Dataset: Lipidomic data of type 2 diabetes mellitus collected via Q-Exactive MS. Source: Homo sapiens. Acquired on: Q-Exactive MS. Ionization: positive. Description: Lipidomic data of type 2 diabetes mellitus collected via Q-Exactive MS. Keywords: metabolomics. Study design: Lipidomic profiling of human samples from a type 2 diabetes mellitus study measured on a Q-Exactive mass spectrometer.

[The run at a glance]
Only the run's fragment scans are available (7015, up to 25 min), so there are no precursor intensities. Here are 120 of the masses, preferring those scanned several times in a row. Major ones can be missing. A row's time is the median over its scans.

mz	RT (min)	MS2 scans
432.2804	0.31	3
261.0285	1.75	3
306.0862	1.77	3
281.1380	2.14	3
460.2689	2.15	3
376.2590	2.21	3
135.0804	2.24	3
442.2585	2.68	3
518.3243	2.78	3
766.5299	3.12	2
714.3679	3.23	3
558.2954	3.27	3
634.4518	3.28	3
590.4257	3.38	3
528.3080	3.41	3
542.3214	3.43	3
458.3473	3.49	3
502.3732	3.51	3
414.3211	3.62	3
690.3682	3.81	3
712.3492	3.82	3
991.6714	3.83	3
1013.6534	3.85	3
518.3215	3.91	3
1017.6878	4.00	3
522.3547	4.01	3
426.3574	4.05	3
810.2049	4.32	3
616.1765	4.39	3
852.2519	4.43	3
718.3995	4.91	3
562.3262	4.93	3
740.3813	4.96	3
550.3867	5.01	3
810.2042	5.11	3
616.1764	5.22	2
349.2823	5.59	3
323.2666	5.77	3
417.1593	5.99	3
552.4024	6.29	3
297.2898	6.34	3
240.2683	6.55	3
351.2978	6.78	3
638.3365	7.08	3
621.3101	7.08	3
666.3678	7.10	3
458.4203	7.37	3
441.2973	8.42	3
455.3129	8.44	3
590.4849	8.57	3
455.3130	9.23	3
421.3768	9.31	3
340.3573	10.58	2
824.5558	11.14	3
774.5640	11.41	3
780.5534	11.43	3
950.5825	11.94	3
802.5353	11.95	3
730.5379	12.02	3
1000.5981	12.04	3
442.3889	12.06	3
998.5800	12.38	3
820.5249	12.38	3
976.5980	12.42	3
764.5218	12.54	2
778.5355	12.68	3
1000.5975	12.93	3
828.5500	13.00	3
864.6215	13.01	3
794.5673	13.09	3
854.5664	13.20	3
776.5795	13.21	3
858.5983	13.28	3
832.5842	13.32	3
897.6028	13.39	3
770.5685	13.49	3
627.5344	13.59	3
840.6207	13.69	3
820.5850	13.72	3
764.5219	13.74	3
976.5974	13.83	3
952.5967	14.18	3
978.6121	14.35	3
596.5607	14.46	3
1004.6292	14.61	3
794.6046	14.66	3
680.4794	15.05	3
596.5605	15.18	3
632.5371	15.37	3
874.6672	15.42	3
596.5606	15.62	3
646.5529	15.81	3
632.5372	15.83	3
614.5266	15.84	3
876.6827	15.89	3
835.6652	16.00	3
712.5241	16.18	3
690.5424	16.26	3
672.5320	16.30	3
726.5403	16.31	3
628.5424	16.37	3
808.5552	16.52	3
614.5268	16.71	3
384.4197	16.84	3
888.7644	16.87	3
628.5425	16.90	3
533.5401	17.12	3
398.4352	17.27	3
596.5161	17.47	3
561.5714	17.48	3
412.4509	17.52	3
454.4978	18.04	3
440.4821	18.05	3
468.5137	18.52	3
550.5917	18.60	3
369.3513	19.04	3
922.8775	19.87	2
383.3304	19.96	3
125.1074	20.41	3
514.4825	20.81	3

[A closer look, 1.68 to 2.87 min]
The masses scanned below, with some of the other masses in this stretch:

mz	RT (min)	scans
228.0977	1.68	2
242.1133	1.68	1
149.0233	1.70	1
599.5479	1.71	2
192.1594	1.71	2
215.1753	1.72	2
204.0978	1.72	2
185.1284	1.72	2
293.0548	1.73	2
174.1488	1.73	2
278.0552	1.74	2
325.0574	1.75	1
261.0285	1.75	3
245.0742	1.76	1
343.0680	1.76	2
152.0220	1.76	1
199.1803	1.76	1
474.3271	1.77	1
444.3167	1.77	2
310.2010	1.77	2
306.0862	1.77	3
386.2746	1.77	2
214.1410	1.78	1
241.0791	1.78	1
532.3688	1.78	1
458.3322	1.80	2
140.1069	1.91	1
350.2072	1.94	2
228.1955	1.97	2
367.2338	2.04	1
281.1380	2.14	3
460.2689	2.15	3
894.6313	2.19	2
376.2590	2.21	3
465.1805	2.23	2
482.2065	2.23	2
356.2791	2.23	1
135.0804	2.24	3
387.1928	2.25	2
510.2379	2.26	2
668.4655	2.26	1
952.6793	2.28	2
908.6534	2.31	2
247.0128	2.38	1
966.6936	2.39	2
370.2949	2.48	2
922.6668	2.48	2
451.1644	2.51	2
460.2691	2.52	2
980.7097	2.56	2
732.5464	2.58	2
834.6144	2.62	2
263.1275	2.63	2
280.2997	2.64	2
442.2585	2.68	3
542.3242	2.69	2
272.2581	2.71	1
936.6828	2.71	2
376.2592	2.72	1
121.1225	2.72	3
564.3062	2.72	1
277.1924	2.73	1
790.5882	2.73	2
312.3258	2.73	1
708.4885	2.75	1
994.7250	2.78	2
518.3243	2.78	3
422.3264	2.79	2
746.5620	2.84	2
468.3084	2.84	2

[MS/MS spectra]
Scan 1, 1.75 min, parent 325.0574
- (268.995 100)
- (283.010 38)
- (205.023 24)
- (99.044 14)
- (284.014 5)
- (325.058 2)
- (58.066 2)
Mass differences fit C3H6 to 283.010. By mass alone: 99.044 C5H7O2+. No confident formula. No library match.

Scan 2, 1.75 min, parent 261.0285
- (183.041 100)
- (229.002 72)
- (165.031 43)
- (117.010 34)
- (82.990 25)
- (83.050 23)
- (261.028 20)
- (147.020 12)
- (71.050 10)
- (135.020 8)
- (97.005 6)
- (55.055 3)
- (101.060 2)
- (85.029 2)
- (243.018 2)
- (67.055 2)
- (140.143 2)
Reads as calcium adduct ion (CaC8H13O7+). (p = 0.67)

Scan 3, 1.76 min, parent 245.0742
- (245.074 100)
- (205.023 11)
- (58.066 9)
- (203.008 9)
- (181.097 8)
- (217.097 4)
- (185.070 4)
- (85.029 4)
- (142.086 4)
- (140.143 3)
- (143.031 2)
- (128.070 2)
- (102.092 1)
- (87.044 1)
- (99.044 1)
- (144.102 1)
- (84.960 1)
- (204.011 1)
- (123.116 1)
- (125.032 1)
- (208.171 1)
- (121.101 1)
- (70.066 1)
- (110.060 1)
The ion is C7H14N2NaO6+. Another ion of the same compound would help confirm this.

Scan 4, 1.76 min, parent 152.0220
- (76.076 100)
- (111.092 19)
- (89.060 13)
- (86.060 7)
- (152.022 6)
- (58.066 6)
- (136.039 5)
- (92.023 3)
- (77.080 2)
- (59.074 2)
By mass alone: 89.060 C4H9O2+. No confident formula. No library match.

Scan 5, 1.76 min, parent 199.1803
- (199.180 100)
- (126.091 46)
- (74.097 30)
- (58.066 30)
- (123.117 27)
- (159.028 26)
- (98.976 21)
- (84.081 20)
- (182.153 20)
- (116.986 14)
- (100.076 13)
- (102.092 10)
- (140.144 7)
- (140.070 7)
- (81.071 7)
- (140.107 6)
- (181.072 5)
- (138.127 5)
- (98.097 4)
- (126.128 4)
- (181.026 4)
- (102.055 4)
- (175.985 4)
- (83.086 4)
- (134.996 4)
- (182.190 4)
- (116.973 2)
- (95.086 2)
Mass differences fit NH3 to 182.153, C3H9N to 140.107. Likely formula C11H22N2O ([M+H]+, ion C11H23N2O+). (p = 0.83).
Possible structures for C11H22N2O [M+H]+ (probability):
- N-(2,2,6,6-tetramethylpiperidin-4-yl)acetamide, CC(=O)NC1CC(C)(C)NC(C)(C)C1 (0.41)
- none of these (0.59)

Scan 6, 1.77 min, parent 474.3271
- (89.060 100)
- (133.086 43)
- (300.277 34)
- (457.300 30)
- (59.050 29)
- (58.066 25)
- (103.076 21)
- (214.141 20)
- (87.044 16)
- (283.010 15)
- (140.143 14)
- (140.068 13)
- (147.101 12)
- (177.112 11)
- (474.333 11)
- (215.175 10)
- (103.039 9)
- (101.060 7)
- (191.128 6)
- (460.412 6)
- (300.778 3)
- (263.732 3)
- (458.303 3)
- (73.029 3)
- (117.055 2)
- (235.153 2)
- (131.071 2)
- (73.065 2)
Assigned product ions: 147.101 C7H15O3+, 133.086 C6H13O3+, 103.076 C5H11O2+, 89.060 C4H9O2+, 87.044 C4H7O2+, 59.050 C3H7O+. Best ion formula, uncertain: C21H48NO10+. (p = 0.78) Class: Organooxygen compounds.

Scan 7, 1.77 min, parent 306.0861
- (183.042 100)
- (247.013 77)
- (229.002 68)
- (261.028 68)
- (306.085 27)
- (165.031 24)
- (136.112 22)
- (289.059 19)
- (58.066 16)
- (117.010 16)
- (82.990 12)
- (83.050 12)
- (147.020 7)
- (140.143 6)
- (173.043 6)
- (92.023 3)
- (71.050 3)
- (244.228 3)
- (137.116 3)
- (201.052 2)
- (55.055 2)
Mass differences fit C2H7N to 261.028, C3H9N to 247.013. By mass alone: 83.050 C5H7O+. No confident formula. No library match.

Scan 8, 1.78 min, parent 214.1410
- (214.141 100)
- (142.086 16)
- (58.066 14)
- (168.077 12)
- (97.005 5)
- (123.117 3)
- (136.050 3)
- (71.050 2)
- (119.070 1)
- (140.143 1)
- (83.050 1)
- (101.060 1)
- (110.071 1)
Best ion formula, uncertain: C9H21NNaO3+. (p = 0.54)

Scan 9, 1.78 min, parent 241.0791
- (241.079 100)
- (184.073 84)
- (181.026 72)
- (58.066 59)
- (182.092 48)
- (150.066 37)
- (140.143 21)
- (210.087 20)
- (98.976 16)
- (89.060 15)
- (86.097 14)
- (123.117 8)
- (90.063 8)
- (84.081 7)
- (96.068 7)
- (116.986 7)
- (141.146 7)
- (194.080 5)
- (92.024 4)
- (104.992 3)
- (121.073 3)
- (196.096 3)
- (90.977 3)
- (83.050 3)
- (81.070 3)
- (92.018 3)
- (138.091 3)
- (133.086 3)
By mass alone: 89.060 C4H9O2+, 86.097 C5H12N+, 84.081 C5H10N+. Often a marker: 89.060 (polyethylene glycol unit); isomers are possible. No confident formula. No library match.

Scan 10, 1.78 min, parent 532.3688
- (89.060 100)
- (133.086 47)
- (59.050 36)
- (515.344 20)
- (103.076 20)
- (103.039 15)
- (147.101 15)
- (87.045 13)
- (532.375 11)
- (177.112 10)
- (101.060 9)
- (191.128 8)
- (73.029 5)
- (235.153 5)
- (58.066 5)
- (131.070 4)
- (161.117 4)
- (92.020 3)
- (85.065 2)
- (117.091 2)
Mass differences fit NH3 to 515.344. Likely formula C24H50O11 ([M+NH4]+, ion C24H54NO11+). (p = 0.87). Class: Organooxygen compounds.
Possible structures for C24H50O11 [M+NH4]+ (probability):
- COCCOCCOCCOCCOCCOCCOCCOCCOCCOCCOC(C)C (0.17)
- none of these (0.83)

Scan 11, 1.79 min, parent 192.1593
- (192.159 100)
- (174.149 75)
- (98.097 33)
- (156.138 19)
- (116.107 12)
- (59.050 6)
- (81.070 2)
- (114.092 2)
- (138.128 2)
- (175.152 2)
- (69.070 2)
Assigned product ions: 174.149 C9H20NO2+, 98.097 C6H12N+. Neutral formula C9H21NO3 ([M+H]+); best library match Triisopropanolamine, SMILES CC(O)CN(CC(C)O)CC(C)O. A positional isomer or stereoisomer could give the same spectrum.

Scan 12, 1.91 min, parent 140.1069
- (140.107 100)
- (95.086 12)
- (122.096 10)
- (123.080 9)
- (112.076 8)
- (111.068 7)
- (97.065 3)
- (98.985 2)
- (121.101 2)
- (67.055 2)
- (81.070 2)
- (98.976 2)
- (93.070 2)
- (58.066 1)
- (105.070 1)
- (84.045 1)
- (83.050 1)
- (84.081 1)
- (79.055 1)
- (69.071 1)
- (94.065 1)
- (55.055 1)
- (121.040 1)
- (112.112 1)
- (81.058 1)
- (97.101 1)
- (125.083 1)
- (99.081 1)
The ion is C8H14NO+. (p = 0.99)

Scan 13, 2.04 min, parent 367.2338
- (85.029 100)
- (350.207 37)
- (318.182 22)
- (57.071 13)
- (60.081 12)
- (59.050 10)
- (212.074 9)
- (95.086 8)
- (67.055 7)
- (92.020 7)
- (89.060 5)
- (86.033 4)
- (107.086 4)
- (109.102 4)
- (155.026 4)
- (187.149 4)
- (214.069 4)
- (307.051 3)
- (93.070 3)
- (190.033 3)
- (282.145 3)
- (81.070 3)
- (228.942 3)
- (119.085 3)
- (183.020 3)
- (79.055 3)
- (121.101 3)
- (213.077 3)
Best ion formula, uncertain: C18H31N4O4+. (p = 0.60)

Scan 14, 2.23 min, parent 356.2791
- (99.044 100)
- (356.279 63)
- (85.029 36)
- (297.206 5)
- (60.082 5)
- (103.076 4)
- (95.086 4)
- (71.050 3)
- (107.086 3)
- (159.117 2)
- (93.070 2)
Assigned product ions: 297.206 C17H29O4+, 103.076 C5H11O2+, 99.044 C5H7O2+, 85.029 C4H5O2+, 60.082 C3H10N+. The ion is C20H38NO4+. (p = 1.00)

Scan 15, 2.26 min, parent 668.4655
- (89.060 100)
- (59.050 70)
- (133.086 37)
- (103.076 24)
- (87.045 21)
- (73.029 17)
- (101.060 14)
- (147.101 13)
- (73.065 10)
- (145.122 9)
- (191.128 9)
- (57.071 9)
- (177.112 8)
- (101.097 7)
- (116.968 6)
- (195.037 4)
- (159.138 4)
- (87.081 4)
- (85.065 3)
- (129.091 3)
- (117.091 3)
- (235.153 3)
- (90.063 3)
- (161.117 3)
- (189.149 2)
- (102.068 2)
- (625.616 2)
By mass alone: 133.086 C6H13O3+, 103.076 C5H11O2+, 89.060 C4H9O2+, 87.045 C4H7O2+, 73.029 C3H5O2+. Often a marker: 133.086 (polyethylene glycol unit), 89.060 (polyethylene glycol unit); isomers are possible. No confident formula. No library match.

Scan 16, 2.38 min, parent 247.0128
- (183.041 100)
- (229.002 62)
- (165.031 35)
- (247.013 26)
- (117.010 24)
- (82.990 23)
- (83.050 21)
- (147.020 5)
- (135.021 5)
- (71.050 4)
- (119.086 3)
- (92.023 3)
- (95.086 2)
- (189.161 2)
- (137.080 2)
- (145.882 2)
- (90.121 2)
Mass differences fit H2O to 229.002. Likely formula C5H12O7P2 ([M+H]+, ion C5H13O7P2+). (p = 0.90)

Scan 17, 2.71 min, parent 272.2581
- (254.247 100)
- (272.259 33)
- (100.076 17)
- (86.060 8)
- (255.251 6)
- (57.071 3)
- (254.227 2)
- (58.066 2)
Mass differences fit H2O to 254.247. Peaks explained: 100.076 C5H10NO+, 86.060 C4H8NO+. Likely formula C16H33NO2 ([M+H]+, ion C16H34NO2+).

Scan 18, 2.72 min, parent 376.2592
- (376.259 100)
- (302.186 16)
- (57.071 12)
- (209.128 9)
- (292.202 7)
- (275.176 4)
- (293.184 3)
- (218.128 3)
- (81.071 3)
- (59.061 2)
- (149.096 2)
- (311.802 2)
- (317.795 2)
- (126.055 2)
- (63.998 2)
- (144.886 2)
Likely CC(C)(C)C(=O)Nc1cc(NC(=O)C(C)(C)C)cc(NC(=O)C(C)(C)C)c1 (C21H33N3O3, [M+H]+). (p = 0.72). Class: Benzene and substituted derivatives.
Possible structures for C21H33N3O3 [M+H]+ (probability):
- CC(C)(C)C(=O)Nc1cc(NC(=O)C(C)(C)C)cc(NC(=O)C(C)(C)C)c1 (0.72)
- none of these (0.28)

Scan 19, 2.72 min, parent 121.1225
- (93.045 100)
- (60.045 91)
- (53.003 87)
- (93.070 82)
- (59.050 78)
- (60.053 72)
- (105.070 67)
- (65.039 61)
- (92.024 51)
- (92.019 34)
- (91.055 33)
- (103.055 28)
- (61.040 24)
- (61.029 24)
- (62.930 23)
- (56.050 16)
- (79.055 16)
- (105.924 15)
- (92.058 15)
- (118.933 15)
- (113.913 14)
No confident formula. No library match.

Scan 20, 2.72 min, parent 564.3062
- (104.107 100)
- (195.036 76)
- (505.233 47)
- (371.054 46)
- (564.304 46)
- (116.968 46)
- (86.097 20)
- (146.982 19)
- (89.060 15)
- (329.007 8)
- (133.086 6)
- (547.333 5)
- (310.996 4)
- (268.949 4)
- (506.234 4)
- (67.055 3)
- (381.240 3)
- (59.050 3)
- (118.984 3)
Probably LPC 20:5, C28H48NO7P, as [M+Na]+. (p = 0.80)

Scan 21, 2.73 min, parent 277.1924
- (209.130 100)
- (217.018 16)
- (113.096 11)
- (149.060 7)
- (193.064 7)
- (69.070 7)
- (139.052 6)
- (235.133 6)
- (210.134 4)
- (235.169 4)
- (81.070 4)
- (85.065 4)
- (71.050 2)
Mass differences fit C5H8 to 209.130. By mass alone: 113.096 C7H13O+, 69.070 C5H9+. No confident formula. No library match.

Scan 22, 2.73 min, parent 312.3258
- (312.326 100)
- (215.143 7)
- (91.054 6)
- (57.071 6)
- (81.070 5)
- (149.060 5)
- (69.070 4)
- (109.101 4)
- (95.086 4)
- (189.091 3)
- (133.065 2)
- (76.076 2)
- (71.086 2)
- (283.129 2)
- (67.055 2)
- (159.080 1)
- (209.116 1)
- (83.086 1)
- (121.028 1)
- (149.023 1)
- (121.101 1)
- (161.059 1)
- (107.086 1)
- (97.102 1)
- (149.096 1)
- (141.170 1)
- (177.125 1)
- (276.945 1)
Best ion formula, uncertain: C20H42NO+. This spectrum alone may not be enough to confirm it.

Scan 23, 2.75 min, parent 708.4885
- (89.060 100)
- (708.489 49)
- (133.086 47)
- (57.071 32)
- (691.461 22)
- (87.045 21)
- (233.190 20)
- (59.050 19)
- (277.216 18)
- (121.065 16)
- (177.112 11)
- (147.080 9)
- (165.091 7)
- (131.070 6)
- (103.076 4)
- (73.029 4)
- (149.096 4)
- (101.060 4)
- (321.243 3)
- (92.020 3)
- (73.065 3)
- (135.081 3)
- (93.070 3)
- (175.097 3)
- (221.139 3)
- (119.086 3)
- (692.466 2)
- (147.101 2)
Tentatively Octoxynol-11, CC(C)(C)CC(C)(C)c1ccc(OCCOCCOCCOCCOCCOCCOCCOCCOCCOCCOCCO)cc1 (C36H66O12, [M+NH4]+). (p = 0.63). Class: Benzene and substituted derivatives.
Possible structures for C36H66O12 [M+NH4]+ (probability):
- Octoxynol-11, CC(C)(C)CC(C)(C)c1ccc(OCCOCCOCCOCCOCCOCCOCCOCCOCCOCCOCCO)cc1 (0.63)
- CCCCCCCCc1ccc(OCCOCCOCCOCCOCCOCCOCCOCCOCCOCCOCCO)cc1 (0.03)
- none of these (0.34)

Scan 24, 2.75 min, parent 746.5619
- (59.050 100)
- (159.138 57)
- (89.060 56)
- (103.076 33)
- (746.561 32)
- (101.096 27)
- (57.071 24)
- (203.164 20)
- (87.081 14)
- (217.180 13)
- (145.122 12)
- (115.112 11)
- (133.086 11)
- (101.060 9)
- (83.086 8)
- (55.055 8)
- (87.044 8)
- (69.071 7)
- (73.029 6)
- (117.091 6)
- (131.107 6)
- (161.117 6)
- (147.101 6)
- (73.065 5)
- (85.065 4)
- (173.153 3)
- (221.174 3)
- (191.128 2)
Likely formula C37H76O13 ([M+NH4]+, ion C37H80NO13+). (p = 0.76) Class: Organooxygen compounds.

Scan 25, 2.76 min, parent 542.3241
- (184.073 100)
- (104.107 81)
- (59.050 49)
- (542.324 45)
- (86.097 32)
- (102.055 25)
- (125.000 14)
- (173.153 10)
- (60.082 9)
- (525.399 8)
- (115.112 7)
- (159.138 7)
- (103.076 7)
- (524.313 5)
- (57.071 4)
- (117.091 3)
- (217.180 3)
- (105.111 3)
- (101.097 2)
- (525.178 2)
Comes out with scan 20, and together they fit one molecule, C28H48NO7P, as [M+Na]+ there and [M+H]+ here. Level 3: LPC 20:5 | C28H48NO7P | [M+H]+. Double-bond position and branching are not determined.

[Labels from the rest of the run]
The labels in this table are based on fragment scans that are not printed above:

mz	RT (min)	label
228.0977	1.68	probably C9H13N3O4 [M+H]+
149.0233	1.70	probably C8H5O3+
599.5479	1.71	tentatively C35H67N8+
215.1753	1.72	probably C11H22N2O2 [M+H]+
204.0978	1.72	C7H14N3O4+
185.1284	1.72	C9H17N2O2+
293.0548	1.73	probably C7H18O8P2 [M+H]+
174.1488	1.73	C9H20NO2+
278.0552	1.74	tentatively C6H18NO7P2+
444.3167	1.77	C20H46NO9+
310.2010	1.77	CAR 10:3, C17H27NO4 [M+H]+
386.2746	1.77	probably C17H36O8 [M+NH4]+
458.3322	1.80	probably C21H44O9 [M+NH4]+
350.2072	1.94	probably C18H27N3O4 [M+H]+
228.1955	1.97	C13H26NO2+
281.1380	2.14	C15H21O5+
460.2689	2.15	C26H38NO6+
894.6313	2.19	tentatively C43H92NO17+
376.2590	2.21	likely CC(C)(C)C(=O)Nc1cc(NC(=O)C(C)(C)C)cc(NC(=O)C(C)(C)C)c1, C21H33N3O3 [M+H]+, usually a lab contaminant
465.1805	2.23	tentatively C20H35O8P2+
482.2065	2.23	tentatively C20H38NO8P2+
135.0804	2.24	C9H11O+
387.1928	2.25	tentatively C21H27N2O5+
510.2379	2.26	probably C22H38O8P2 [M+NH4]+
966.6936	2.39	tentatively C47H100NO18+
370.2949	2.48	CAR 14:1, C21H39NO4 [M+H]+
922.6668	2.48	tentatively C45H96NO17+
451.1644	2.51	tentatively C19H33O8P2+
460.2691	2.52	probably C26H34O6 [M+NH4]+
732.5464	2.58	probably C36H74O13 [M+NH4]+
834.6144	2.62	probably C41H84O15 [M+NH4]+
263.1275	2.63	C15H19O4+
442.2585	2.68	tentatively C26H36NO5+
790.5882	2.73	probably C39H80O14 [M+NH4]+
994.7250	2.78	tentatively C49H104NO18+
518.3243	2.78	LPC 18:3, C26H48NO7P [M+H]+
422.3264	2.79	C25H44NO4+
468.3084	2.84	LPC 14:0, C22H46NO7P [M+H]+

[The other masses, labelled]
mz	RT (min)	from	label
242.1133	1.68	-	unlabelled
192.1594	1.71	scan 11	putatively Triisopropanolamine, C9H21NO3 [M+H]+, usually a lab contaminant
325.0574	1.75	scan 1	unlabelled
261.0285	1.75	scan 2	probably a calcium adduct ion
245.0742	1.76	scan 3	probably C7H14N2NaO6+
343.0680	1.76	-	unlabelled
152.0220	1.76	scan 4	unlabelled
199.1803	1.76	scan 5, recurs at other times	probably C11H22N2O [M+H]+ (perhaps background, or a peak's tail)
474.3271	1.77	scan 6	tentatively C21H48NO10+
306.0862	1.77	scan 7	unlabelled
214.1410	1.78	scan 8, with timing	probably [M+Na]+ of the molecule that gives 192.1594 (putatively Triisopropanolamine), usually a lab contaminant
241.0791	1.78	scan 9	unlabelled
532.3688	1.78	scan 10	probably C24H50O11 [M+NH4]+
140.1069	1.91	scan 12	C8H14NO+
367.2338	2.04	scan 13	tentatively C18H31N4O4+
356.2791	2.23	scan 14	C20H38NO4+
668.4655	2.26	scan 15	unlabelled
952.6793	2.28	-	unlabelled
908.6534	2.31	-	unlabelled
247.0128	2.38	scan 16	probably C5H12O7P2 [M+H]+
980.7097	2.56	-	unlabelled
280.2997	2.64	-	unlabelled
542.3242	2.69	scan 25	LPC 20:5, C28H48NO7P [M+H]+
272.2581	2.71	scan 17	probably C16H33NO2 [M+H]+
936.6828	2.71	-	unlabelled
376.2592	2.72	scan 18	likely CC(C)(C)C(=O)Nc1cc(NC(=O)C(C)(C)C)cc(NC(=O)C(C)(C)C)c1, C21H33N3O3 [M+H]+, usually a lab contaminant
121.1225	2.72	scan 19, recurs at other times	unlabelled (perhaps background, or a peak's tail)
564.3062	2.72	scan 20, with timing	probably [M+Na]+ of the molecule that gives 542.3242 (LPC 20:5)
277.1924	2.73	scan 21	unlabelled
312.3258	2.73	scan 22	tentatively C20H42NO+
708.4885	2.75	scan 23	tentatively Octoxynol-11, C36H66O12 [M+NH4]+, usually a lab contaminant
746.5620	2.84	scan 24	probably C37H76O13 [M+NH4]+

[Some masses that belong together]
- At 1.71 min, 2 masses probably come from one molecule, putatively Triisopropanolamine (C9H21NO3), usually a lab contaminant: 192.1594 [M+H]+ and 214.1410 [M+Na]+.
- At 2.69 min, 2 masses probably come from one molecule, LPC 20:5 (C28H48NO7P): 542.3242 [M+H]+ and 564.3062 [M+Na]+.